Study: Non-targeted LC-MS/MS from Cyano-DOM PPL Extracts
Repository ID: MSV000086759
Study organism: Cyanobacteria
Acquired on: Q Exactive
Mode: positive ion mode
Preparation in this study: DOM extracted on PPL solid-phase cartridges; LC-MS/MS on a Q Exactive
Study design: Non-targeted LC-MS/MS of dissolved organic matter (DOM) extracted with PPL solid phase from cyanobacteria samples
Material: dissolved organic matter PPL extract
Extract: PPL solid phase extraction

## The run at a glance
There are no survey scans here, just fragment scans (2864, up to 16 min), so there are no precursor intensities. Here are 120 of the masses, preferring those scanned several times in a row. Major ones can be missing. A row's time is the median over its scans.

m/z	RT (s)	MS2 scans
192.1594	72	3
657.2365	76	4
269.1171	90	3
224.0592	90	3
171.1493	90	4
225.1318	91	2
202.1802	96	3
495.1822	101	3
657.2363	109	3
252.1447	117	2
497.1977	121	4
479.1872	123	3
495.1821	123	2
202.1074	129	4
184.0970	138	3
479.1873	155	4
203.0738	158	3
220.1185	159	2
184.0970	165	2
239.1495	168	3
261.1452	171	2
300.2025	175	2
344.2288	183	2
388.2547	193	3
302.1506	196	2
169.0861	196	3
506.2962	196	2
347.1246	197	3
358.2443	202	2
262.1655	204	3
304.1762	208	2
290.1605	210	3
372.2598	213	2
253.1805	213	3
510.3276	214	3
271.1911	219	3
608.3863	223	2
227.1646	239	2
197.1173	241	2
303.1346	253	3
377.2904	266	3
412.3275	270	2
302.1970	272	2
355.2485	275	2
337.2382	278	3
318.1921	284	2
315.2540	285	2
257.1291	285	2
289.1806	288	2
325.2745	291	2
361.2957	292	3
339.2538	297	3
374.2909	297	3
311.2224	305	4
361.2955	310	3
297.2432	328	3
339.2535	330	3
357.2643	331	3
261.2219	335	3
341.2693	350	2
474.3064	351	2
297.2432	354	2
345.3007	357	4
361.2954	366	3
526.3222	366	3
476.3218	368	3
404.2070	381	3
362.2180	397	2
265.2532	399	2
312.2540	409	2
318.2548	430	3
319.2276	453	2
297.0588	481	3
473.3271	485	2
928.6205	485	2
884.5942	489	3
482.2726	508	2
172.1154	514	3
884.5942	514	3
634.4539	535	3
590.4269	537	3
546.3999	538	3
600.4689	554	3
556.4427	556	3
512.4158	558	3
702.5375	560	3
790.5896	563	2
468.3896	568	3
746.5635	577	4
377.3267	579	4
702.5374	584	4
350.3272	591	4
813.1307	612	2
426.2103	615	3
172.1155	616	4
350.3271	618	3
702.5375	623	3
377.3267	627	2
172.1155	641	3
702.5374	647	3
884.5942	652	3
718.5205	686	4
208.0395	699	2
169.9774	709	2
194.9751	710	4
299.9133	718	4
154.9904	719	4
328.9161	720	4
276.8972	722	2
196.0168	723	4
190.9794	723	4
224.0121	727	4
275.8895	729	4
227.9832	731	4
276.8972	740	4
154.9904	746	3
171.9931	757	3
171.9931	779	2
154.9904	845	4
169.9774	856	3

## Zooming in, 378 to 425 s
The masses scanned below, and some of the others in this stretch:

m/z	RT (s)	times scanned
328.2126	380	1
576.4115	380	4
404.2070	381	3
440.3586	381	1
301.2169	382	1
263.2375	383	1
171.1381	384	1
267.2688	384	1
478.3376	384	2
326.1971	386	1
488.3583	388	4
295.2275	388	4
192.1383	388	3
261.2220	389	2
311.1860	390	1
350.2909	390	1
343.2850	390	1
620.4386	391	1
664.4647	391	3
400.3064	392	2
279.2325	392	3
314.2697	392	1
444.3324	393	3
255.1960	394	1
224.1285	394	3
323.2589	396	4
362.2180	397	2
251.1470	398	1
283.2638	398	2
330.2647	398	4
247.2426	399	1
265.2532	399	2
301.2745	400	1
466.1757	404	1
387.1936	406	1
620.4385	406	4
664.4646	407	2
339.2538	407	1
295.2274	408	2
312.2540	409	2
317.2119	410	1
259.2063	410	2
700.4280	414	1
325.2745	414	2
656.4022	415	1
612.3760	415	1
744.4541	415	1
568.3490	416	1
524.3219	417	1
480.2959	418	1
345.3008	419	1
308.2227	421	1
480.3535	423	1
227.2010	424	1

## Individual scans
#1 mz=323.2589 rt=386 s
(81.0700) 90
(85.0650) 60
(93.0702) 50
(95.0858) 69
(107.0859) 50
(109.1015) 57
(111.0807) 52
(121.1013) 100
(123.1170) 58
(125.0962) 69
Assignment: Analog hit: FA 18:2;O | [M+H]+ | delta +26.0157 | +C2H2. So [M+H]+ of C20H34O3. Probably C2H2 more (two carbons and a double bond); the site is not known. The formula is firmer than the structure.
Peak formulas, by exact mass: 81.0700: C6H9+; 85.0650: C5H9O+; 93.0702: C7H9+; 95.0858: C7H11+; 107.0859: C8H11+; 109.1015: C8H13+; 111.0807: C7H11O+; 121.1013: C9H13+; 123.1170: C9H15+; 125.0962: C8H13O+

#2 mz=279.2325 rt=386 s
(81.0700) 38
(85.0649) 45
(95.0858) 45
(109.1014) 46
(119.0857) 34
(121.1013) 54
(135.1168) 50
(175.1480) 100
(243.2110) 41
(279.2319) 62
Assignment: The ion is C18H31O2+.
Peak formulas, by exact mass: 81.0700: C6H9+; 85.0649: C5H9O+; 95.0858: C7H11+; 109.1014: C8H13+; 119.0857: C9H11+; 121.1013: C9H13+; 135.1168: C10H15+; 175.1480: C13H19+; 243.2110: C18H27+; 279.2319: precursor

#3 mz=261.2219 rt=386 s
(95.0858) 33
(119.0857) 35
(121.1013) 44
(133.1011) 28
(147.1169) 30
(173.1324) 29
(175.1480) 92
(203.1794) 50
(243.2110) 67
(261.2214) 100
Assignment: The ion is C18H29O+.
Peak formulas, by exact mass: 95.0858: C7H11+; 119.0857: C9H11+; 121.1013: C9H13+; 133.1011: C10H13+; 147.1169: C11H15+; 173.1324: C13H17+; 175.1480: C13H19+; 203.1794: C15H23+; 243.2110: C18H27+; 261.2214: precursor

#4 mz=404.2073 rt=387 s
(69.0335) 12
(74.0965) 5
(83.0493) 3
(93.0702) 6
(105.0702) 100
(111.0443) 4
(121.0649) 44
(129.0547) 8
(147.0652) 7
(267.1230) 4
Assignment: C22H30NO6+; most likely C22H26O6 as [M+NH4]+. No structure assigned.
Possible structures for C22H26O6 [M+NH4]+ (probability): Cc1ccc(C2OC3COC(c4ccc(C)cc4)OC3C(C(O)CO)O2)cc1: 0.47; Cc1ccc(C2OCC(C(O)C(O)C3COC(c4ccc(C)cc4)O3)O2)cc1: 0.09; Cc1ccccc1C1OC2COC(c3ccccc3C)OC2C(C(O)CO)O1: 0.04; Cc1ccc(C2OCC(C3OC(c4ccc(C)cc4)OC3C(O)CO)O2)cc1: 0.03; something else: 0.37
Peak formulas, by exact mass: 69.0335: C4H5O+; 93.0702: C7H9+; 105.0702: C8H9+; 121.0649: C8H9O+; 129.0547: C6H9O3+; 147.0652: C6H11O4+; 267.1230: C14H19O5+

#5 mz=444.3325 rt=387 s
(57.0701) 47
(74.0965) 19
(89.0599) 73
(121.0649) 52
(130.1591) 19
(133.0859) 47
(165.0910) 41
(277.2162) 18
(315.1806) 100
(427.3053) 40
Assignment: The ion is C24H46NO6+. Likely class: Benzene and substituted derivatives.
Peak formulas, by exact mass: 57.0701: C4H9+; 121.0649: C8H9O+; 165.0910: C10H13O2+; 315.1806: C16H27O6+; 427.3053: C24H43O6+

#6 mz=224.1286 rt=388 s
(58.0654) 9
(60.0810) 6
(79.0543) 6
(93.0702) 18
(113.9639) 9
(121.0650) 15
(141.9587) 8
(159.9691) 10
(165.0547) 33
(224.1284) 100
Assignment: The ion is C12H18NO3+.
Peak formulas, by exact mass: 58.0654: C3H8N+; 60.0810: C3H10N+; 79.0543: C6H7+; 93.0702: C7H9+; 121.0650: C8H9O+; 165.0547: C9H9O3+; 224.1284: precursor

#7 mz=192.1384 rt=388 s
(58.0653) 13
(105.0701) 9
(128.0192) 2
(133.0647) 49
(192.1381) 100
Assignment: The ion is C12H18NO+.
Peak formulas, by exact mass: 58.0653: C3H8N+; 105.0701: C8H9+; 133.0647: C9H9O+; 192.1381: precursor

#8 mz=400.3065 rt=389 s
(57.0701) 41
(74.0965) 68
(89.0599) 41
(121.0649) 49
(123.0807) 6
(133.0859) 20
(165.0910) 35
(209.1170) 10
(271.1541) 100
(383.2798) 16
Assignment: The ion is C22H42NO5+. Likely class: Benzene and substituted derivatives.
Peak formulas, by exact mass: 57.0701: C4H9+; 121.0649: C8H9O+; 123.0807: C8H11O+; 165.0910: C10H13O2+; 209.1170: C12H17O3+; 271.1541: C14H23O5+; 383.2798: C22H39O5+

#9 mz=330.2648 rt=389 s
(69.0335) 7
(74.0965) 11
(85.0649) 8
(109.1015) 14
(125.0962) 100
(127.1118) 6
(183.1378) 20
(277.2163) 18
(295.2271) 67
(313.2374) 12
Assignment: The ion is C18H36NO4+.
Peak formulas, by exact mass: 69.0335: C4H5O+; 85.0649: C5H9O+; 109.1015: C8H13+; 125.0962: C8H13O+; 127.1118: C8H15O+; 183.1378: C11H19O2+; 277.2163: C18H29O2+; 295.2271: C18H31O3+; 313.2374: C18H33O4+

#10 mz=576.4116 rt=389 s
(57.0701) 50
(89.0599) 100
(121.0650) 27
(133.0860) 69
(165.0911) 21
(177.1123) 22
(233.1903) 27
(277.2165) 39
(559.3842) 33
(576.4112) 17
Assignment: The ion is C30H58NO9+.
Peak formulas, by exact mass: 57.0701: C4H9+; 89.0599: C4H9O2+; 121.0650: C8H9O+; 133.0860: C6H13O3+; 165.0911: C10H13O2+; 177.1123: C8H17O4+; 233.1903: C16H25O+; 277.2165: C18H29O2+; 559.3842: C30H55O9+; 576.4112: precursor

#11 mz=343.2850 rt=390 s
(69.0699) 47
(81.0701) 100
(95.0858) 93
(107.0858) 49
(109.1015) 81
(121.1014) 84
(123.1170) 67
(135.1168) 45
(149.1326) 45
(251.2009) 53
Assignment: C20H39O4+; most likely C20H38O4 as [M+H]+. No structure assigned.
Peak formulas, by exact mass: 69.0699: C5H9+; 81.0701: C6H9+; 95.0858: C7H11+; 107.0858: C8H11+; 109.1015: C8H13+; 121.1014: C9H13+; 123.1170: C9H15+; 135.1168: C10H15+; 149.1326: C11H17+

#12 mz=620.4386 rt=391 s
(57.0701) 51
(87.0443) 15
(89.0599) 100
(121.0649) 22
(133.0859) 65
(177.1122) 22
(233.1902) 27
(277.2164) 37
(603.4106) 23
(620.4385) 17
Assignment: The ion is C32H62NO10+.
Peak formulas, by exact mass: 57.0701: C4H9+; 87.0443: C4H7O2+; 89.0599: C4H9O2+; 121.0649: C8H9O+; 133.0859: C6H13O3+; 177.1122: C8H17O4+; 233.1902: C16H25O+; 277.2164: C18H29O2+; 603.4106: C32H59O10+; 620.4385: precursor

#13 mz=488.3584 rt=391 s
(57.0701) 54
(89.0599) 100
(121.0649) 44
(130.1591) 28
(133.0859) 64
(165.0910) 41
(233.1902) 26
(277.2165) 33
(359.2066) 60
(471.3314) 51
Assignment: The ion is C26H50NO7+. Likely class: Benzene and substituted derivatives.
Peak formulas, by exact mass: 57.0701: C4H9+; 121.0649: C8H9O+; 165.0910: C10H13O2+; 233.1902: C16H25O+; 359.2066: C18H31O7+; 471.3314: C26H47O7+

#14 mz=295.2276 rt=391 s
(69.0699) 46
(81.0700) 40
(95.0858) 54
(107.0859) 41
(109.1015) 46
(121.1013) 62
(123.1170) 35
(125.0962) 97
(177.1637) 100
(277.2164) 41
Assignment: The ion is C18H31O3+.
Peak formulas, by exact mass: 69.0699: C5H9+; 81.0700: C6H9+; 95.0858: C7H11+; 107.0859: C8H11+; 109.1015: C8H13+; 121.1013: C9H13+; 123.1170: C9H15+; 125.0962: C8H13O+; 177.1637: C13H21+; 277.2164: C18H29O2+

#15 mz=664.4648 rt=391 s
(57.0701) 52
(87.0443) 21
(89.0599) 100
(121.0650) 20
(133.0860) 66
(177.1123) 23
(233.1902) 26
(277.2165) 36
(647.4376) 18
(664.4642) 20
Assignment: The ion is C34H66NO11+. Likely class: Benzene and substituted derivatives.
Peak formulas, by exact mass: 57.0701: C4H9+; 87.0443: C4H7O2+; 89.0599: C4H9O2+; 121.0650: C8H9O+; 133.0860: C6H13O3+; 177.1123: C8H17O4+; 233.1902: C16H25O+; 277.2165: C18H29O2+; 647.4376: C34H63O11+; 664.4642: precursor

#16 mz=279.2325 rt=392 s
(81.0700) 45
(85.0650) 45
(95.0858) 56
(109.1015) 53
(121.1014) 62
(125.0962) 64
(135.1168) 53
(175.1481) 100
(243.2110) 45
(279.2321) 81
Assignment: The ion is C18H31O2+.
Peak formulas, by exact mass: 81.0700: C6H9+; 85.0650: C5H9O+; 95.0858: C7H11+; 109.1015: C8H13+; 121.1014: C9H13+; 125.0962: C8H13O+; 135.1168: C10H15+; 175.1481: C13H19+; 243.2110: C18H27+; 279.2321: precursor

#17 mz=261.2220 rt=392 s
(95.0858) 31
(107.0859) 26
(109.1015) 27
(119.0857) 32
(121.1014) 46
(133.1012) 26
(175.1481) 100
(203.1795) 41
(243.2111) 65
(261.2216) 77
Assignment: The ion is C18H29O+.
Peak formulas, by exact mass: 95.0858: C7H11+; 107.0859: C8H11+; 109.1015: C8H13+; 119.0857: C9H11+; 121.1014: C9H13+; 133.1012: C10H13+; 175.1481: C13H19+; 203.1795: C15H23+; 243.2111: C18H27+; 261.2216: precursor

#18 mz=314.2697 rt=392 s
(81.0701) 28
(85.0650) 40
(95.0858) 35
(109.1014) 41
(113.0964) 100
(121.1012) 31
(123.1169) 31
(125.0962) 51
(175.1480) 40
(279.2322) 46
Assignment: The ion is C18H36NO3+.
Peak formulas, by exact mass: 81.0701: C6H9+; 85.0650: C5H9O+; 95.0858: C7H11+; 109.1014: C8H13+; 113.0964: C7H13O+; 121.1012: C9H13+; 123.1169: C9H15+; 125.0962: C8H13O+; 279.2322: C18H31O2+

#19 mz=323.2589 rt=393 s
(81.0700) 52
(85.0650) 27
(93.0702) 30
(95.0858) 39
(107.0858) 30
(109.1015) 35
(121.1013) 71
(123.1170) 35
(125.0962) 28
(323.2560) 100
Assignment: [M+H]+ of C20H34O3. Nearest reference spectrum Imbricatolic Acid, C=C1CCC2C(C)(C(=O)O)CCCC2(C)C1CCC(C)CCO; the fit is partial, so an isomer is as likely.
Peak formulas, by exact mass: 81.0700: C6H9+; 85.0650: C5H9O+; 93.0702: C7H9+; 95.0858: C7H11+; 107.0858: C8H11+; 109.1015: C8H13+; 121.1013: C9H13+; 123.1170: C9H15+; 323.2560: precursor

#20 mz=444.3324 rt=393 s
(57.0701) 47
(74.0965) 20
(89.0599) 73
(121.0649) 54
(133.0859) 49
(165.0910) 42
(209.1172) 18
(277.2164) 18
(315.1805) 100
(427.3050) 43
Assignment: The ion is C24H46NO6+. Likely class: Benzene and substituted derivatives.
Peak formulas, by exact mass: 57.0701: C4H9+; 121.0649: C8H9O+; 165.0910: C10H13O2+; 209.1172: C12H17O3+; 315.1805: C16H27O6+; 427.3050: C24H43O6+

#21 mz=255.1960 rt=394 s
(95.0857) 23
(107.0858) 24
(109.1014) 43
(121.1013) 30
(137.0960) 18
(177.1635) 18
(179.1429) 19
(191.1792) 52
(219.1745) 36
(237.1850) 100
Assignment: The ion is C15H27O3+.
Peak formulas, by exact mass: 95.0857: C7H11+; 107.0858: C8H11+; 109.1014: C8H13+; 121.1013: C9H13+; 137.0960: C9H13O+; 177.1635: C13H21+; 179.1429: C12H19O+; 191.1792: C14H23+; 219.1745: C15H23O+; 237.1850: C15H25O2+

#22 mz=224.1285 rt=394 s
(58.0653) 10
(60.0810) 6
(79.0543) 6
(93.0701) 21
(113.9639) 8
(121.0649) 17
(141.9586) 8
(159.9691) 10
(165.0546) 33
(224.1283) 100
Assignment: The ion is C12H18NO3+.
Peak formulas, by exact mass: 58.0653: C3H8N+; 60.0810: C3H10N+; 79.0543: C6H7+; 93.0701: C7H9+; 121.0649: C8H9O+; 165.0546: C9H9O3+; 224.1283: precursor

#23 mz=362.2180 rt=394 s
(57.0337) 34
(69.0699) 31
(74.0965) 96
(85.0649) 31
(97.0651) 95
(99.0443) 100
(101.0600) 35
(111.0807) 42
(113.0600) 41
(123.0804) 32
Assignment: The ion is C17H32NO7+.
Peak formulas, by exact mass: 57.0337: C3H5O+; 69.0699: C5H9+; 85.0649: C5H9O+; 97.0651: C6H9O+; 99.0443: C5H7O2+; 101.0600: C5H9O2+; 111.0807: C7H11O+; 113.0600: C6H9O2+; 123.0804: C8H11O+

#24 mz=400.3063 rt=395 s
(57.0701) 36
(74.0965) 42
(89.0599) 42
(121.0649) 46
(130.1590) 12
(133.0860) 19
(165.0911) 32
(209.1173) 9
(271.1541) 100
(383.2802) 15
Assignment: The ion is C22H42NO5+. Likely class: Benzene and substituted derivatives.
Peak formulas, by exact mass: 57.0701: C4H9+; 121.0649: C8H9O+; 165.0911: C10H13O2+; 209.1173: C12H17O3+; 271.1541: C14H23O5+; 383.2802: C22H39O5+

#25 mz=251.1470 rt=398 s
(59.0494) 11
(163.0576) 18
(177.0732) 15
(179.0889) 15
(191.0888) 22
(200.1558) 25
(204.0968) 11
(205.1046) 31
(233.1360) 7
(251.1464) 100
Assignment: Ion formula probably C15H23OS+.
Peak formulas, by exact mass: 59.0494: C3H7O+; 163.0576: C10H11S+; 177.0732: C11H13S+; 179.0889: C11H15S+; 191.0888: C12H15S+; 200.1558: C15H20+•; 204.0968: C13H16S+•; 205.1046: C13H17S+; 233.1360: C15H21S+; 251.1464: precursor

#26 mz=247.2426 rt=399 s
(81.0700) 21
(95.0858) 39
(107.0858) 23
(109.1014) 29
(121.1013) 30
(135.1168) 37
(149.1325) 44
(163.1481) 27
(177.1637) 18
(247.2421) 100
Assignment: The ion is C18H31+.
Peak formulas, by exact mass: 81.0700: C6H9+; 95.0858: C7H11+; 107.0858: C8H11+; 109.1014: C8H13+; 121.1013: C9H13+; 135.1168: C10H15+; 149.1325: C11H17+; 163.1481: C12H19+; 177.1637: C13H21+; 247.2421: precursor

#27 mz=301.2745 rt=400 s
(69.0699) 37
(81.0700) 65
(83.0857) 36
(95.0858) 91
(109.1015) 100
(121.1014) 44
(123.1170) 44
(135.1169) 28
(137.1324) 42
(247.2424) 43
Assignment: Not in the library, but it fragments like MG 18:1 offset by -56.0262 = -C3H4O. Ion C18H37O3+, neutral C18H36O3. The link is tentative.
Peak formulas, by exact mass: 69.0699: C5H9+; 81.0700: C6H9+; 83.0857: C6H11+; 95.0858: C7H11+; 109.1015: C8H13+; 121.1014: C9H13+; 123.1170: C9H15+; 135.1169: C10H15+; 137.1324: C10H17+; 247.2424: C18H31+

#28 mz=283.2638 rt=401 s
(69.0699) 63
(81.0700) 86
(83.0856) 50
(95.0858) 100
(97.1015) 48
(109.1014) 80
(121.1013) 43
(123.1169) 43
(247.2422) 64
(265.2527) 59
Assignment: C18H35O2+; most likely C18H34O2 as [M+H]+. No structure assigned.
Peak formulas, by exact mass: 69.0699: C5H9+; 81.0700: C6H9+; 83.0856: C6H11+; 95.0858: C7H11+; 97.1015: C7H13+; 109.1014: C8H13+; 121.1013: C9H13+; 123.1169: C9H15+; 247.2422: C18H31+; 265.2527: C18H33O+

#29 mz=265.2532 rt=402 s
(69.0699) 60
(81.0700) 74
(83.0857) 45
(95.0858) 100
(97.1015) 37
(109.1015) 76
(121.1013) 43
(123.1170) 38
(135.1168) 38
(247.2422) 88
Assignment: Elutes with scan 28, and together they fit one molecule, C18H34O2, as [M+H]+ there and [M+H-H2O]+ here. The ion is then C18H33O+.
Peak formulas, by exact mass: 69.0699: C5H9+; 81.0700: C6H9+; 83.0857: C6H11+; 95.0858: C7H11+; 97.1015: C7H13+; 109.1015: C8H13+; 121.1013: C9H13+; 123.1170: C9H15+; 135.1168: C10H15+; 247.2422: C18H31+

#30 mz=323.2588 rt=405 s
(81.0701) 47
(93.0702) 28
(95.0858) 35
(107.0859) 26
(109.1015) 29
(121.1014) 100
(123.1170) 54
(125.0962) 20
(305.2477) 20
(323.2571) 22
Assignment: The ion is C20H35O3+.
Peak formulas, by exact mass: 81.0701: C6H9+; 93.0702: C7H9+; 95.0858: C7H11+; 107.0859: C8H11+; 109.1015: C8H13+; 121.1014: C9H13+; 123.1170: C9H15+; 125.0962: C8H13O+; 305.2477: C20H33O2+; 323.2571: precursor

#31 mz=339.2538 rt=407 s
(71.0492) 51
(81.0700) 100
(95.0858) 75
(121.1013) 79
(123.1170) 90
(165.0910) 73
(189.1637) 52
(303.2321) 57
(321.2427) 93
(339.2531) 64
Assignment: C20H35O4+; most likely C20H34O4 as [M+H]+. No structure assigned.
Peak formulas, by exact mass: 71.0492: C4H7O+; 81.0700: C6H9+; 95.0858: C7H11+; 121.1013: C9H13+; 123.1170: C9H15+; 165.0910: C10H13O2+; 189.1637: C14H21+; 303.2321: C20H31O2+; 321.2427: C20H33O3+; 339.2531: precursor

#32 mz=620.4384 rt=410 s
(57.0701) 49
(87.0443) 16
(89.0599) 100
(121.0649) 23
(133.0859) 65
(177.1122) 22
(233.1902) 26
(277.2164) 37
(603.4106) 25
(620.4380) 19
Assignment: Level 3: related to the [M+NH4]+ ion of Nonoxynol-9, CCCCCCCCCc1ccc(OCCOCCOCCOCCOCCOCCOCCOCCOCCO)cc1, with -CH2 (-14.0157 Da). Formula C32H58O10, [M+NH4]+. Reads as one CH2 fewer (demethylated form or lower homolog). The formula is firmer than the structure.
Peak formulas, by exact mass: 57.0701: C4H9+; 87.0443: C4H7O2+; 89.0599: C4H9O2+; 121.0649: C8H9O+; 133.0859: C6H13O3+; 177.1122: C8H17O4+; 233.1902: C16H25O+; 277.2164: C18H29O2+; 603.4106: C32H59O10+; 620.4380: precursor

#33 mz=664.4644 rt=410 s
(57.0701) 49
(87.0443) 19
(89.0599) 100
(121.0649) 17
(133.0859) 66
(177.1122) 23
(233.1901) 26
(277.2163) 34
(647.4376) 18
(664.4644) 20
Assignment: Level 3: related to the [M+NH4]+ ion of Nonoxynol-9, CCCCCCCCCc1ccc(OCCOCCOCCOCCOCCOCCOCCOCCOCCO)cc1, with +CH2O (+30.0106 Da). Ion C34H66NO11+, neutral C34H62O11. The scaffold is a hypothesis.
Peak formulas, by exact mass: 57.0701: C4H9+; 87.0443: C4H7O2+; 89.0599: C4H9O2+; 121.0649: C8H9O+; 133.0859: C6H13O3+; 177.1122: C8H17O4+; 277.2163: C18H29O2+; 647.4376: C34H63O11+; 664.4644: precursor

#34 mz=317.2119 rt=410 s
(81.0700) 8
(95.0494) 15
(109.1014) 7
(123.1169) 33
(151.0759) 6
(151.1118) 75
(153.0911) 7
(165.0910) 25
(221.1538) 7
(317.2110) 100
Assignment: The ion is C20H29O3+.
Peak formulas, by exact mass: 81.0700: C6H9+; 95.0494: C6H7O+; 109.1014: C8H13+; 123.1169: C9H15+; 151.0759: C9H11O2+; 151.1118: C10H15O+; 153.0911: C9H13O2+; 165.0910: C10H13O2+; 221.1538: C14H21O2+; 317.2110: precursor

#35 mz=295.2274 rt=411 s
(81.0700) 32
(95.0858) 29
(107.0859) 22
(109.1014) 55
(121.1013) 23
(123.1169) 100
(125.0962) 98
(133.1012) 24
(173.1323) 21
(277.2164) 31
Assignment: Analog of FA 18:4;O; mass difference +2.0157, +H2. So [M+H]+ of C18H30O3. The scaffold is a hypothesis.
Peak formulas, by exact mass: 81.0700: C6H9+; 95.0858: C7H11+; 107.0859: C8H11+; 109.1014: C8H13+; 121.1013: C9H13+; 123.1169: C9H15+; 125.0962: C8H13O+; 133.1012: C10H13+; 277.2164: C18H29O2+

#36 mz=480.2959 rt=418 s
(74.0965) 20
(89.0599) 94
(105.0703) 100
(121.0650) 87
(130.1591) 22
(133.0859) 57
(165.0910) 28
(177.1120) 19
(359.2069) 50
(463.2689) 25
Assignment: The ion is C26H42NO7+.
Peak formulas, by exact mass: 105.0703: C8H9+; 121.0650: C8H9O+; 165.0910: C10H13O2+; 359.2069: C18H31O7+; 463.2689: C26H39O7+

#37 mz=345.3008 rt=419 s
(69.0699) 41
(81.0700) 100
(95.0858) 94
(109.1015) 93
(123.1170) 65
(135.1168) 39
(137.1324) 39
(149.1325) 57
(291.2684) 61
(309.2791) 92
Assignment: C20H41O4+; most likely C20H40O4 as [M+H]+. No structure assigned.
Peak formulas, by exact mass: 69.0699: C5H9+; 81.0700: C6H9+; 95.0858: C7H11+; 109.1015: C8H13+; 123.1170: C9H15+; 135.1168: C10H15+; 137.1324: C10H17+; 149.1325: C11H17+; 291.2684: C20H35O+; 309.2791: C20H37O2+

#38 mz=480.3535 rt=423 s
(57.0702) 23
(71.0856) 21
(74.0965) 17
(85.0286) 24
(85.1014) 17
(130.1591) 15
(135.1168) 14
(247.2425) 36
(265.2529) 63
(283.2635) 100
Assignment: C24H50NO8+; most likely C24H46O8 as [M+NH4]+. No structure assigned.
Peak formulas, by exact mass: 57.0702: C4H9+; 71.0856: C5H11+; 85.0286: C4H5O2+; 85.1014: C6H13+; 135.1168: C10H15+; 247.2425: C18H31+; 283.2635: C18H35O2+

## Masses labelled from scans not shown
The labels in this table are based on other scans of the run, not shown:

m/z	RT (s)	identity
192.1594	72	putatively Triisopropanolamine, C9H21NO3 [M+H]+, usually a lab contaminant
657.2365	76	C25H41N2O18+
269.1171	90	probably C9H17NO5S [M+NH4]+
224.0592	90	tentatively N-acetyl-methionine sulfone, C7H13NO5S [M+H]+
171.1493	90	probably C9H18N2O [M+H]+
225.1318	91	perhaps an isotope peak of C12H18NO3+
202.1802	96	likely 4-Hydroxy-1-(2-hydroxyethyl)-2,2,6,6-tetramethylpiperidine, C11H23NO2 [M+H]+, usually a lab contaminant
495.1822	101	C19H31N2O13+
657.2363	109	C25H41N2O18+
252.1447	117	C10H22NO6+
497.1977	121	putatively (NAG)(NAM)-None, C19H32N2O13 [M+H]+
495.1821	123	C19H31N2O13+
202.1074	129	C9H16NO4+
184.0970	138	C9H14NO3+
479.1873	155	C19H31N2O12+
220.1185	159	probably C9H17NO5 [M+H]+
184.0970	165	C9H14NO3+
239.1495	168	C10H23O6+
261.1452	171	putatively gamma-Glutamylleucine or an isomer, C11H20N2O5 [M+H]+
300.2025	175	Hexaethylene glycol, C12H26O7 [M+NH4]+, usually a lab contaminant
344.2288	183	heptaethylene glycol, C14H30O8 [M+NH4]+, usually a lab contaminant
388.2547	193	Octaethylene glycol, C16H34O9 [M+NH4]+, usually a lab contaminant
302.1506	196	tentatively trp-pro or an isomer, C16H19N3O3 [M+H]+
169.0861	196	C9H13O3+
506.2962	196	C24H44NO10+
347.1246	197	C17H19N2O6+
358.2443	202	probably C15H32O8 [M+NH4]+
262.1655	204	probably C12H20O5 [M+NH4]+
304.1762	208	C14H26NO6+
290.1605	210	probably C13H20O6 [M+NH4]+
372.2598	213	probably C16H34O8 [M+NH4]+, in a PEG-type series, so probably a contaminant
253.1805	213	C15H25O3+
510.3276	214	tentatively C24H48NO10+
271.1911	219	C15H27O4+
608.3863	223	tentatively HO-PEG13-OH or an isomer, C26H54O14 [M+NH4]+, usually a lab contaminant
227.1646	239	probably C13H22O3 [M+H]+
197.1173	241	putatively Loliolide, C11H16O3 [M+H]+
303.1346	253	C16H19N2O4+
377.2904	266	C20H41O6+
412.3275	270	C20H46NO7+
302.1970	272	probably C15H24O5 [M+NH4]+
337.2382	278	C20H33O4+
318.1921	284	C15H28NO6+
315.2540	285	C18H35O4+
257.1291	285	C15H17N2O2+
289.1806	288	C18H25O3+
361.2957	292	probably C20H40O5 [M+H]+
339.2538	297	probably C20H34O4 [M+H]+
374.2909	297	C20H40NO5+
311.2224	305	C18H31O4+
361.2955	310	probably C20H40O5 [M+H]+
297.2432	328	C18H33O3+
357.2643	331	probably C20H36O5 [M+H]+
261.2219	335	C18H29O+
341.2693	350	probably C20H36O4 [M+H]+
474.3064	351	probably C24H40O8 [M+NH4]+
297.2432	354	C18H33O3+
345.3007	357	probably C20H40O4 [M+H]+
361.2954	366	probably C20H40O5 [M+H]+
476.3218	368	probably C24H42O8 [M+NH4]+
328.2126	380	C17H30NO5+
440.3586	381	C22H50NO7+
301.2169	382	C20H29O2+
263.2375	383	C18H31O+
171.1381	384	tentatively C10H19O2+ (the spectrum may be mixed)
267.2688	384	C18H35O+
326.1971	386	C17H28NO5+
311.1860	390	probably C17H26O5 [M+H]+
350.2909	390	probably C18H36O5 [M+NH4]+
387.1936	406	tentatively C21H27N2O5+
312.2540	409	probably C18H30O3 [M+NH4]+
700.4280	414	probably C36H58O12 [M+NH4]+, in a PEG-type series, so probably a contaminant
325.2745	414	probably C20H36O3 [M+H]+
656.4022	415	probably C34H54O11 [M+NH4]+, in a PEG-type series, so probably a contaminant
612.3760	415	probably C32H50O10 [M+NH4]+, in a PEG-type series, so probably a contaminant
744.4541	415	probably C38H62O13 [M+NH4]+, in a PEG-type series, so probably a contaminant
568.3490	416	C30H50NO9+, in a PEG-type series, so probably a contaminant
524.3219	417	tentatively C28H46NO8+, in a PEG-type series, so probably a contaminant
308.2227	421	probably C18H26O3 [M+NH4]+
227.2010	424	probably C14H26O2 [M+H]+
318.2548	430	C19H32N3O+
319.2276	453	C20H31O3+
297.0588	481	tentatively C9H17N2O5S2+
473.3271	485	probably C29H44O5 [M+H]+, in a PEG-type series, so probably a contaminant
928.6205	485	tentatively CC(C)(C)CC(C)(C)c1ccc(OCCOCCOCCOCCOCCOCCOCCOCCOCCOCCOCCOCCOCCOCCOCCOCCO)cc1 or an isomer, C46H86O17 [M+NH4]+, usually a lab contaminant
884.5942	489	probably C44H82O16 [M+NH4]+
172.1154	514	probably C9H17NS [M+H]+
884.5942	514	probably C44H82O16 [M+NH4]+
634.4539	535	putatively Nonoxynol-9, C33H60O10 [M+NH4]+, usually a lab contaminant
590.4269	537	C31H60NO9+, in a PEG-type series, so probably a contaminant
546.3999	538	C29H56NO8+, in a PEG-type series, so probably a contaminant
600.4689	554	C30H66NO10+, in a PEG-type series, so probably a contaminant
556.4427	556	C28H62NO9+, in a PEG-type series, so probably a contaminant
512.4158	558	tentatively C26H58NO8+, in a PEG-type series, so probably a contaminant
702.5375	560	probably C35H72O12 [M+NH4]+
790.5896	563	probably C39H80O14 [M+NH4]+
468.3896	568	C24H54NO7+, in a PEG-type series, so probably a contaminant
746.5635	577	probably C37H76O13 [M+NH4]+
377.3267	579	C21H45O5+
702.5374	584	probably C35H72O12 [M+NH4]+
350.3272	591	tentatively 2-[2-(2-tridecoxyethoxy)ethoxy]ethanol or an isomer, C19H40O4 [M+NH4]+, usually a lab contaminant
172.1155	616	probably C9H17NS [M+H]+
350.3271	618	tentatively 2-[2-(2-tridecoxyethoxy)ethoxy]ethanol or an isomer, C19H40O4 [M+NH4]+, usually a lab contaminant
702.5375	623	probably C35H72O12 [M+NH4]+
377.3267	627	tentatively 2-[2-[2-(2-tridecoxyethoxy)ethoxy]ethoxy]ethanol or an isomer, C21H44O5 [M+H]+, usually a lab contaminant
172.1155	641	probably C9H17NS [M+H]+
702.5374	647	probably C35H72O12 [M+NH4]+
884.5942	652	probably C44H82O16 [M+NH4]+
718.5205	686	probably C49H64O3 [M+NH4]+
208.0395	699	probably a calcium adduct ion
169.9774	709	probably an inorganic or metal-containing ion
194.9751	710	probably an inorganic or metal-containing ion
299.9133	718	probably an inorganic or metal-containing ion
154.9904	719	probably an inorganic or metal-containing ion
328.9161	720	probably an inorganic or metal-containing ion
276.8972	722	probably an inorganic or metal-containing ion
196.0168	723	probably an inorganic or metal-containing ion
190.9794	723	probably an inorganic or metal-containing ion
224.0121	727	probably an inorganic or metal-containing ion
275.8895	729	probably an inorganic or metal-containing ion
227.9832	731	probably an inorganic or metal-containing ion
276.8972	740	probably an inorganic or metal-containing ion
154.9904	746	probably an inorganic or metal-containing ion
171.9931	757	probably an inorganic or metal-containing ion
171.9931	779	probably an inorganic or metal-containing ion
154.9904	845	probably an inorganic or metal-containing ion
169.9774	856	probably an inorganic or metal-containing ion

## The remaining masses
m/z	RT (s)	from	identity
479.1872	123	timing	probably [M+H-H2O]+ of the molecule that gives 497.1977 (putatively (NAG)(NAM)-None)
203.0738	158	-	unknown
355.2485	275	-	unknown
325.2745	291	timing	probably [M+H-2H2O]+ of the molecule that gives 361.2957 (C20H40O5)
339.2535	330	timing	probably [M+H-H2O]+ of the molecule that gives 357.2643 (C20H36O5)
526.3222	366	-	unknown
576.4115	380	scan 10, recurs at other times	C30H58NO9+ (perhaps background, or a peak's tail)
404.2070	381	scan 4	probably C22H26O6 [M+NH4]+
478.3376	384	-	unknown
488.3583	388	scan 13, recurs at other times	C26H50NO7+ (perhaps background, or a peak's tail)
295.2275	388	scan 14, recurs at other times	C18H31O3+ (perhaps background, or a peak's tail)
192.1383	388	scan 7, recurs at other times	C12H18NO+ (perhaps background, or a peak's tail)
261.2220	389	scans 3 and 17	C18H29O+
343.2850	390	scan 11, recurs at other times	probably C20H38O4 [M+H]+ (perhaps background, or a peak's tail)
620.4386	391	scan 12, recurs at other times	C32H62NO10+ (perhaps background, or a peak's tail)
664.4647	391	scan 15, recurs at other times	C34H66NO11+ (perhaps background, or a peak's tail)
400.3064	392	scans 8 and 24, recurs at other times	C22H42NO5+ (perhaps background, or a peak's tail)
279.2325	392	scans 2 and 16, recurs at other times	C18H31O2+ (perhaps background, or a peak's tail)
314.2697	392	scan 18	C18H36NO3+
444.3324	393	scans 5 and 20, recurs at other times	C24H46NO6+ (perhaps background, or a peak's tail)
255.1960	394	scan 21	C15H27O3+
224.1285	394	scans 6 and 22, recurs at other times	C12H18NO3+ (perhaps background, or a peak's tail)
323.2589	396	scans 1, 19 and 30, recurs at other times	tentatively Imbricatolic Acid or an isomer, C20H34O3 [M+H]+ (perhaps background, or a peak's tail)
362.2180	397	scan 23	C17H32NO7+
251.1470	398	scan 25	tentatively C15H23OS+
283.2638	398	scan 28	probably C18H34O2 [M+H]+
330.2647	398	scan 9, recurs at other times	C18H36NO4+ (perhaps background, or a peak's tail)
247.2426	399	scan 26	C18H31+
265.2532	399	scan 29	C18H33O+
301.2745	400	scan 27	C18H37O3+
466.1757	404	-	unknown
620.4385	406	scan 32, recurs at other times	probably C32H58O10 [M+NH4]+ (perhaps background, or a peak's tail)
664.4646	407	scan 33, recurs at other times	probably C34H62O11 [M+NH4]+ (perhaps background, or a peak's tail)
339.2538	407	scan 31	probably C20H34O4 [M+H]+
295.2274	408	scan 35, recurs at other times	probably C18H30O3 [M+H]+ (perhaps background, or a peak's tail)
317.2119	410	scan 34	C20H29O3+
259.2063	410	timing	probably [M+H-2H2O]+ of the molecule that gives 312.2540 (C18H30O3)
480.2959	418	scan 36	C26H42NO7+, in a PEG-type series, so probably a contaminant
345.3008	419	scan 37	probably C20H40O4 [M+H]+
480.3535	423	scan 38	probably C24H46O8 [M+NH4]+
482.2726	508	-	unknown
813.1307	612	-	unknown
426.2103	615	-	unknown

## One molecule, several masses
- At 121 s, 2 masses probably come from one molecule, putatively (NAG)(NAM)-None (C19H32N2O13): 497.1977 [M+H]+ and 479.1872 [M+H-H2O]+.
- At 292 s, 2 masses probably come from one molecule, C20H40O5: 361.2957 [M+H]+ and 325.2745 [M+H-2H2O]+.
- At 331 s, 2 masses probably come from one molecule, C20H36O5: 357.2643 [M+H]+ and 339.2535 [M+H-H2O]+.
- At 409 s, 2 masses probably come from one molecule, C18H30O3: 312.2540 [M+NH4]+ and 259.2063 [M+H-2H2O]+.